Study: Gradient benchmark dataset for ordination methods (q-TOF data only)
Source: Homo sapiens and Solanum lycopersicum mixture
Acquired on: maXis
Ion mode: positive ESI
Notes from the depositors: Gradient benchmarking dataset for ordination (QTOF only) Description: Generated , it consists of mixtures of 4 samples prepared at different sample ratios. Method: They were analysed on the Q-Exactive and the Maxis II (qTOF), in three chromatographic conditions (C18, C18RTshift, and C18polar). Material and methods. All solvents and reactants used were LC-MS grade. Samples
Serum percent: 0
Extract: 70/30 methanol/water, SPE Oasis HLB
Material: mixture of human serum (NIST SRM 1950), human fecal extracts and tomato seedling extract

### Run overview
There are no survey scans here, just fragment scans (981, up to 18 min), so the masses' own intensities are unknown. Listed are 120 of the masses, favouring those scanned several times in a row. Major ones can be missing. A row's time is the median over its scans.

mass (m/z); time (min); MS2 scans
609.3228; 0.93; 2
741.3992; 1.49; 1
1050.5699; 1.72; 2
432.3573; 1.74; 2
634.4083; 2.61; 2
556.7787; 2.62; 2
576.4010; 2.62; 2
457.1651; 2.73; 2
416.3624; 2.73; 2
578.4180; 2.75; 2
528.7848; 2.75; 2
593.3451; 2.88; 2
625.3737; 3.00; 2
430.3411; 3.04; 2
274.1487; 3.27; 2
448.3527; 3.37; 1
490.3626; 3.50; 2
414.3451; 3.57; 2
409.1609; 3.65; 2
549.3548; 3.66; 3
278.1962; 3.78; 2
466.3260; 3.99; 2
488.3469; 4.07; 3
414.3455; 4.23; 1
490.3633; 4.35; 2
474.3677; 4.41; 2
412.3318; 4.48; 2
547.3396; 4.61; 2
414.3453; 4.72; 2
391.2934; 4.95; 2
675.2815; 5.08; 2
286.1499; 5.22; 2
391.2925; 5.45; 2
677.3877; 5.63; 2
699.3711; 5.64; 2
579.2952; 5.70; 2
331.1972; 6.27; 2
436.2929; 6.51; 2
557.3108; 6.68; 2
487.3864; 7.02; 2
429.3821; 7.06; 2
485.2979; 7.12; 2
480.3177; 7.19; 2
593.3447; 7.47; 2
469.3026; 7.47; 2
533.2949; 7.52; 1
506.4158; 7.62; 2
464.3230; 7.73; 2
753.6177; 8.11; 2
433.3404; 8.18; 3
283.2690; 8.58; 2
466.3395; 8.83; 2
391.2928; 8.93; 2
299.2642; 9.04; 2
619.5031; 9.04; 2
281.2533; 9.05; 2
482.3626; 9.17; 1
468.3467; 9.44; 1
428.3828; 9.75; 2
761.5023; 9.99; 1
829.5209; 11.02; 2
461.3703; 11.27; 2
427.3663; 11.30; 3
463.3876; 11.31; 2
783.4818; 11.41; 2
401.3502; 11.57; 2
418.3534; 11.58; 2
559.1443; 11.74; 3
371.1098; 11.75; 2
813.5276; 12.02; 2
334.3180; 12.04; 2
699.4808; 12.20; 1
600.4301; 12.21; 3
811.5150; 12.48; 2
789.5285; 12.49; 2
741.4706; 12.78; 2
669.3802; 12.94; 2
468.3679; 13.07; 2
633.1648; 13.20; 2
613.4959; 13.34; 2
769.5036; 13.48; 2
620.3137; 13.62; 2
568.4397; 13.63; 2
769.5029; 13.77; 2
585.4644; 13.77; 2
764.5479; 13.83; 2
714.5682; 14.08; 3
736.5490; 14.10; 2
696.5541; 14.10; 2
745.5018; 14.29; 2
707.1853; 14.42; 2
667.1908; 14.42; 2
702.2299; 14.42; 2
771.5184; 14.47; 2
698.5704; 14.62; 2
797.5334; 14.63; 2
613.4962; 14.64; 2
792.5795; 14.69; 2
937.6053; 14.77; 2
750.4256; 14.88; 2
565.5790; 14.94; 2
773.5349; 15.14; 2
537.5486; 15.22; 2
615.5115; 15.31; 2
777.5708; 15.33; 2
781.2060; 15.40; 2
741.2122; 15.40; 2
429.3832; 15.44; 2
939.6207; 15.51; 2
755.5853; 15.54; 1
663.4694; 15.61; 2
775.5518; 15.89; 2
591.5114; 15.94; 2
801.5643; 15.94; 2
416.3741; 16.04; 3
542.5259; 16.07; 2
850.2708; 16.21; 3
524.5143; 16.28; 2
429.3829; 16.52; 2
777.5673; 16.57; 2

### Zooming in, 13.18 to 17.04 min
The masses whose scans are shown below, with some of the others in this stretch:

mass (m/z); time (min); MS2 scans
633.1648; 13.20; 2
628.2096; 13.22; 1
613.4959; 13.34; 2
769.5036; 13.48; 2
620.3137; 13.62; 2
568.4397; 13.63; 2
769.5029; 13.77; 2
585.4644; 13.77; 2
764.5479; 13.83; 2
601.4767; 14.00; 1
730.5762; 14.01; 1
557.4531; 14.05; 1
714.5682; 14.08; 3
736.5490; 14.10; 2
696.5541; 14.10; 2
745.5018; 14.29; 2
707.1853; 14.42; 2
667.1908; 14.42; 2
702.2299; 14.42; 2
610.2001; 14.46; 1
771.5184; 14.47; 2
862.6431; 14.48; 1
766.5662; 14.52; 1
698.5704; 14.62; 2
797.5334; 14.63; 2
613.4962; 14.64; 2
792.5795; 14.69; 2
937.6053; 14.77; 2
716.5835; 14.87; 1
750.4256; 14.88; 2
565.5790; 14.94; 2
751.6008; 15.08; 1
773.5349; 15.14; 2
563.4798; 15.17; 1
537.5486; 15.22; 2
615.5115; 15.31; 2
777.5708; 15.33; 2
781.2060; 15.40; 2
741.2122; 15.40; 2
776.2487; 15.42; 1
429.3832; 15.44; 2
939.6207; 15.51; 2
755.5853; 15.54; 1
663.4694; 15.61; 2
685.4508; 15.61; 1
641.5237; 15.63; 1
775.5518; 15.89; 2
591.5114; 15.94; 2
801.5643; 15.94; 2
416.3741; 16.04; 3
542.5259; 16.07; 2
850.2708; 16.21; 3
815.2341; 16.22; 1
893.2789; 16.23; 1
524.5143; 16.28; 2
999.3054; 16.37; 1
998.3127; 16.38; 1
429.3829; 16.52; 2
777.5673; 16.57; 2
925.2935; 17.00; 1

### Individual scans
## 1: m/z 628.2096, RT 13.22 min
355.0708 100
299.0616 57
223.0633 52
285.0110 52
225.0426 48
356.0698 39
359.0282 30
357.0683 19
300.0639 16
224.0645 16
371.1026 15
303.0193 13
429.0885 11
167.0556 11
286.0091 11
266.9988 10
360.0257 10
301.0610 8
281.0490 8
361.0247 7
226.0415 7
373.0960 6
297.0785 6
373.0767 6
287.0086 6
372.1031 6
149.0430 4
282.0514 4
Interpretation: Likely siloxane background ion. A better scan would help confirm this. Estimated probability 0.90.

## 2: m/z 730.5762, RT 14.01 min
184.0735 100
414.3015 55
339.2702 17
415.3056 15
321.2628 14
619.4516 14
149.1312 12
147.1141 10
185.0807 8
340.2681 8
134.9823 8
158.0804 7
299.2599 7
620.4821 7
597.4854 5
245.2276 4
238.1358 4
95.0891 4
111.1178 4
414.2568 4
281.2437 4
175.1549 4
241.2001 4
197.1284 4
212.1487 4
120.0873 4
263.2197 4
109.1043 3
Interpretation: Ion formula probably C41H81NO7P+. Estimated probability 0.56.
Peak assignments:
  m/z 111.1178 C8H15+
  m/z 134.9823 C3H4O4P+
  m/z 149.1312 C11H17+
  m/z 158.0804 C7H12NO3+
  m/z 185.0807 C9H13O4+
  m/z 245.2276 C18H29+
  m/z 299.2599 C18H35O3+
  m/z 339.2702 C24H35O+
  m/z 414.2568 C18H41NO7P+
  m/z 414.3015 C19H45NO6P+

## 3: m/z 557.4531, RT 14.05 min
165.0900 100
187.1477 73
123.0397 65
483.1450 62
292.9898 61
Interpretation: Ion formula probably C36H61O4+. A better scan would help confirm this.

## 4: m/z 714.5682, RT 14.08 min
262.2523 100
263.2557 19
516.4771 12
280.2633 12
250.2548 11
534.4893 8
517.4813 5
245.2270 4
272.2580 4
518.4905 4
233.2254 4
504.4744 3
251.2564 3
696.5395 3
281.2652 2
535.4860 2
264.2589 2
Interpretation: Ion formula probably C44H76NO6+. Another ion of the same compound would help confirm this. Estimated probability 0.57.
Peak assignments:
  m/z 245.2270 C18H29+
  m/z 250.2548 C17H32N+
  m/z 262.2523 C18H32N+
  m/z 272.2580 C16H34NO2+
  m/z 280.2633 C18H34NO+
  m/z 516.4771 C34H62NO2+
  m/z 518.4905 C34H64NO2+
  m/z 534.4893 C34H64NO3+

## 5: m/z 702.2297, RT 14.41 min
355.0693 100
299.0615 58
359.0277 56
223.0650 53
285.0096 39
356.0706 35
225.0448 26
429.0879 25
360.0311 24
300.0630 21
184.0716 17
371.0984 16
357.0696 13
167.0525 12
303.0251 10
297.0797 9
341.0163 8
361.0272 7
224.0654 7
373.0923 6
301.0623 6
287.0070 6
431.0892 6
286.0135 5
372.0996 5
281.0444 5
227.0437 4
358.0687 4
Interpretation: Likely siloxane background ion. Estimated probability 0.95.

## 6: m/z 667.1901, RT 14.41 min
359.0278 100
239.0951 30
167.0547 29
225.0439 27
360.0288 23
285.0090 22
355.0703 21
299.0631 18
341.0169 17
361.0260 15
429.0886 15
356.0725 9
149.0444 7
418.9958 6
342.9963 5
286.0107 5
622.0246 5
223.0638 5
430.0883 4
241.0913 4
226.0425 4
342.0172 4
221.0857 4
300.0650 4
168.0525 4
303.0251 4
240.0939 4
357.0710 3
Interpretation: Likely siloxane background ion. Estimated probability 0.95.

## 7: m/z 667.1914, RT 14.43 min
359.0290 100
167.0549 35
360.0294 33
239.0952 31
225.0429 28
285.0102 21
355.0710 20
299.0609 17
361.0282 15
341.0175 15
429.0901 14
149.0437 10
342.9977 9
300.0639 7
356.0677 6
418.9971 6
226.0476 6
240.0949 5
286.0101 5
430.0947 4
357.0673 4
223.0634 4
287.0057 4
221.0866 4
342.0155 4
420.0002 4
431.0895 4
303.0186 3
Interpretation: Likely siloxane background ion. Estimated probability 0.95.

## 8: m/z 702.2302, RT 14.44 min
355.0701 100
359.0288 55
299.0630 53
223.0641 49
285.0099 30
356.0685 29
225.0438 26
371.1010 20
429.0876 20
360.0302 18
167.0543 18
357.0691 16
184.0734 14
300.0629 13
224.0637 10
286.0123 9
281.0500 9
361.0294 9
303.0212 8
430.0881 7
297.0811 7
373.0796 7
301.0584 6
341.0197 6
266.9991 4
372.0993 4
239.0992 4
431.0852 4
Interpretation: Likely siloxane background ion. Estimated probability 0.95.

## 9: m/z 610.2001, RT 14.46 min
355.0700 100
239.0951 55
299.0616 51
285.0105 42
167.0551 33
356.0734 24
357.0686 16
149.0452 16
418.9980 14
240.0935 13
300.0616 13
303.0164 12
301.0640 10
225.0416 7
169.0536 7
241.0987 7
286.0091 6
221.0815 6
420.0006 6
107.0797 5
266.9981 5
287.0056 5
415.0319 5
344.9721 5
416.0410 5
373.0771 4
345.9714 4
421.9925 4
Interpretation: Likely siloxane background ion. Estimated probability 0.95.

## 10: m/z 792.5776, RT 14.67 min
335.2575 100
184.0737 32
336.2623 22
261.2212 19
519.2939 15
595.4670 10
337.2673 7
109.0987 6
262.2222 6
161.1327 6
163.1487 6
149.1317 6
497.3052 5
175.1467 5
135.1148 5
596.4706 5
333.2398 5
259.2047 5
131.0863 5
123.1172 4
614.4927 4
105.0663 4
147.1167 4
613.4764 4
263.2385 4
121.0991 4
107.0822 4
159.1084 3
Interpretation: Ion formula probably C42H83NO10P+. The call may need more than this one scan. Estimated probability 0.50.
Peak assignments:
  m/z 123.1172 C9H15+
  m/z 131.0863 C10H11+
  m/z 147.1167 C11H15+
  m/z 149.1317 C11H17+
  m/z 161.1327 C12H17+
  m/z 163.1487 C12H19+
  m/z 175.1467 C13H19+
  m/z 259.2047 C18H27O+
  m/z 261.2212 C18H29O+
  m/z 333.2398 C21H33O3+
  m/z 335.2575 C21H35O3+

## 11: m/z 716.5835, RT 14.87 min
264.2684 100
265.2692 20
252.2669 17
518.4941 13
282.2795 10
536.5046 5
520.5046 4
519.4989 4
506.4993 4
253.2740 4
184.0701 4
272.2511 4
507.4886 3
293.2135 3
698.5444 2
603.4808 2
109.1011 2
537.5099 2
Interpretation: Ion formula probably C44H78NO6+. Another ion of the same compound would help confirm this. Estimated probability 0.65.
Peak assignments:
  m/z 252.2669 C17H34N+
  m/z 264.2684 C18H34N+
  m/z 282.2795 C18H36NO+
  m/z 518.4941 C34H64NO2+
  m/z 520.5046 C34H66NO2+
  m/z 536.5046 C34H66NO3+

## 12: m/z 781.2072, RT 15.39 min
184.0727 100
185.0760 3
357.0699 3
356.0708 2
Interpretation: Likely siloxane background ion. A better scan would help confirm this. Estimated probability 0.88.

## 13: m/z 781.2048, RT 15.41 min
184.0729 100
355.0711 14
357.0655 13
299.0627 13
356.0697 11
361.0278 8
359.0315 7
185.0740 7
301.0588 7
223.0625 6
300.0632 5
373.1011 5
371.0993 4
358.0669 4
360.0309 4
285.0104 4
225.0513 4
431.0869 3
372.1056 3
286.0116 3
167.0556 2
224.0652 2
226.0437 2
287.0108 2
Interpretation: Likely siloxane background ion. A better scan would help confirm this. Estimated probability 0.93.

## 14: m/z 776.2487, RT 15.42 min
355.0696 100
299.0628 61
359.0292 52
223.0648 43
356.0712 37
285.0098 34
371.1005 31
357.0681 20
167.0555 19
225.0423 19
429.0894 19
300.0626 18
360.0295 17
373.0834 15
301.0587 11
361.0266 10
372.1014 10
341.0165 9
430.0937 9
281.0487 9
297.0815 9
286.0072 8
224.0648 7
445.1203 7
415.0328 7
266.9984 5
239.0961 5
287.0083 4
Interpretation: Likely siloxane background ion. Estimated probability 0.95.

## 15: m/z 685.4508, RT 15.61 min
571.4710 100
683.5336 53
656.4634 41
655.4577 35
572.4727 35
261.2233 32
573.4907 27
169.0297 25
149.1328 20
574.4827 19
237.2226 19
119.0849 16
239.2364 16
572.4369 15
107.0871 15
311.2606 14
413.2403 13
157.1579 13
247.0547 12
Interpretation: Ion formula probably C37H66O9P+. A better scan would help confirm this.

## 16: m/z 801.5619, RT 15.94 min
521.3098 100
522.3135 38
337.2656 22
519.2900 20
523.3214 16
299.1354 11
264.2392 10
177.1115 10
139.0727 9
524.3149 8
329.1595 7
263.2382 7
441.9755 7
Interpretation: Ion formula probably C49H78NaO7+. Another ion of the same compound would help confirm this.

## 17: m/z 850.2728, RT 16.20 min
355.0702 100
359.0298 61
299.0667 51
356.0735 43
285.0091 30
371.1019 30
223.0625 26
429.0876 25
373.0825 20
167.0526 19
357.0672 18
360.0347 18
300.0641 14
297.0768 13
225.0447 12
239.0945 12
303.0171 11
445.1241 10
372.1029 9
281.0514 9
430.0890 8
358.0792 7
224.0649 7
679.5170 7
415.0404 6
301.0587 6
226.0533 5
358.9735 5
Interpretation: Likely siloxane background ion. Estimated probability 0.95.

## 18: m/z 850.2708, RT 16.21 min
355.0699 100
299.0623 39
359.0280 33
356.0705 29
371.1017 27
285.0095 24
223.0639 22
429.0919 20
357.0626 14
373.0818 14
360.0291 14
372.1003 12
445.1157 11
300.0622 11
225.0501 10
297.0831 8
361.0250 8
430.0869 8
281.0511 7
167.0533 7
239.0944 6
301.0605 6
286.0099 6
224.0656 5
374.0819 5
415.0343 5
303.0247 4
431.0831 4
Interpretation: Likely siloxane background ion. Estimated probability 0.95.

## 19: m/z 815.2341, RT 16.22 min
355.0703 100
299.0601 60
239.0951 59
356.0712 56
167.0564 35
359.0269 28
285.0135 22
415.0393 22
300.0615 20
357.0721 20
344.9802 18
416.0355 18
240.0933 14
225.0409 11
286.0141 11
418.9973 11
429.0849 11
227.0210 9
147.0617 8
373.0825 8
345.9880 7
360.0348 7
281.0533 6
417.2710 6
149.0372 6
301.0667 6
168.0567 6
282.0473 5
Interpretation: Likely siloxane background ion. Estimated probability 0.95.

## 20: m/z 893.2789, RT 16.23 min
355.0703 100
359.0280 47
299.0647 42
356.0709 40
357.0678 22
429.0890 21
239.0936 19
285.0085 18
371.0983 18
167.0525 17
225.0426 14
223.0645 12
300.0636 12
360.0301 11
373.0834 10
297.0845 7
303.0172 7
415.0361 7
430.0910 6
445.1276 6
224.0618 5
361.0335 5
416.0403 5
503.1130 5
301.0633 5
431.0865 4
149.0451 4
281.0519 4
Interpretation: Likely siloxane background ion. Estimated probability 0.95.

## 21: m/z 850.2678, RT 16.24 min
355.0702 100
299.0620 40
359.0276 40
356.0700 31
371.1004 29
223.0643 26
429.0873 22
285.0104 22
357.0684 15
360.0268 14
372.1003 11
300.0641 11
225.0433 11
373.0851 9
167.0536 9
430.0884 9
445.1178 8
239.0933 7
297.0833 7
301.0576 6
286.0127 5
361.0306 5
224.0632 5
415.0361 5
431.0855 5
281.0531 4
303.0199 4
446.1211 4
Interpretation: Likely siloxane background ion. Estimated probability 0.95.

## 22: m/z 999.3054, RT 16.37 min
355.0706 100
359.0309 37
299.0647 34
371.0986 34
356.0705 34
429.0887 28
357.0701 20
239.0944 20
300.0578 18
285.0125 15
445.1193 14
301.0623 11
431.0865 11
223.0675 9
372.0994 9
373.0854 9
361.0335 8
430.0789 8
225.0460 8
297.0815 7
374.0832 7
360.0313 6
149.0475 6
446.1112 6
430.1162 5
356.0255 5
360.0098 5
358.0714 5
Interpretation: Likely siloxane background ion. Estimated probability 0.95.

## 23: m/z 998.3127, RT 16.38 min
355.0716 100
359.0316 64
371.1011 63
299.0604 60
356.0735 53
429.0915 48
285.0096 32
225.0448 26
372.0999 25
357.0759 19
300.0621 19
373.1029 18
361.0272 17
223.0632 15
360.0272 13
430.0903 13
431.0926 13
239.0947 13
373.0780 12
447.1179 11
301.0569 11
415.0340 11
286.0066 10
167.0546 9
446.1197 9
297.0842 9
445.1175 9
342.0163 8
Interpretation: Likely siloxane background ion. Estimated probability 0.95.

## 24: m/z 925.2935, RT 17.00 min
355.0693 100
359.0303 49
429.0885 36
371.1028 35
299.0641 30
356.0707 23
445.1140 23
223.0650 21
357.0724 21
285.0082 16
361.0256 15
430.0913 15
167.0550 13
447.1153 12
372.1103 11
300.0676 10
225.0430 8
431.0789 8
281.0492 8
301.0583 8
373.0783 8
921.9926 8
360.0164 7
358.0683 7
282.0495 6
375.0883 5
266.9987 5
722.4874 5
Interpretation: Likely siloxane background ion. Estimated probability 0.95.

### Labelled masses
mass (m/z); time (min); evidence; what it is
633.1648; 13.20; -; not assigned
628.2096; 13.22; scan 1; probably a siloxane background ion
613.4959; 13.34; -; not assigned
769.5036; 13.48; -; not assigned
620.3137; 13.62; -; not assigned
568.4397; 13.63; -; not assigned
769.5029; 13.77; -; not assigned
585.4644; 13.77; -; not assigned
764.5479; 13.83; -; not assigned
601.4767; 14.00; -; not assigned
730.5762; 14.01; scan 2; tentatively C41H81NO7P+
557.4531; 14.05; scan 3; tentatively C36H61O4+
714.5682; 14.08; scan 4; tentatively C44H76NO6+
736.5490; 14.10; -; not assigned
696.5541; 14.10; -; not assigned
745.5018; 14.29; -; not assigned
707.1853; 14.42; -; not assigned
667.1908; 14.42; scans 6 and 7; probably a siloxane background ion
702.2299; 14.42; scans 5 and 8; probably a siloxane background ion
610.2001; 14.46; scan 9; probably a siloxane background ion
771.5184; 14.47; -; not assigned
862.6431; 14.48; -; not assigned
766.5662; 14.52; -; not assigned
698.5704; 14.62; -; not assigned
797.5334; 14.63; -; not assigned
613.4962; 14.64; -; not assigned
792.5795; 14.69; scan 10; tentatively C42H83NO10P+
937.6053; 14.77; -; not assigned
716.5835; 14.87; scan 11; tentatively C44H78NO6+
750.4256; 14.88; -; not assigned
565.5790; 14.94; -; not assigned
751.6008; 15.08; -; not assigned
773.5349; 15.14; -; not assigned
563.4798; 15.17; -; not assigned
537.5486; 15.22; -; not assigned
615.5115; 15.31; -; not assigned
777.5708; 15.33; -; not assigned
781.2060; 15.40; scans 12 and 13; probably a siloxane background ion
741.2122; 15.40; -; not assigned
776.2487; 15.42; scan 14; probably a siloxane background ion
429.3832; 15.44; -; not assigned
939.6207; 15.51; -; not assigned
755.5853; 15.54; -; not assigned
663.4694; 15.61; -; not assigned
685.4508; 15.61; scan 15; tentatively C37H66O9P+
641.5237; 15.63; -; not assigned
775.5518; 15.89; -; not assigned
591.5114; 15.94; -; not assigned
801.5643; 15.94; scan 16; tentatively C49H78NaO7+
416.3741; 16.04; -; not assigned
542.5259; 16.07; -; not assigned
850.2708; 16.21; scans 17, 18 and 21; probably a siloxane background ion
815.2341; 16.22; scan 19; probably a siloxane background ion
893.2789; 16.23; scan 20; probably a siloxane background ion
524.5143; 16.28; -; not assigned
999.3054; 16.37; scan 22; probably a siloxane background ion
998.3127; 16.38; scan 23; probably a siloxane background ion
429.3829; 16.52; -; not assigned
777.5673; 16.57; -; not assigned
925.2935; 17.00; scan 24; probably a siloxane background ion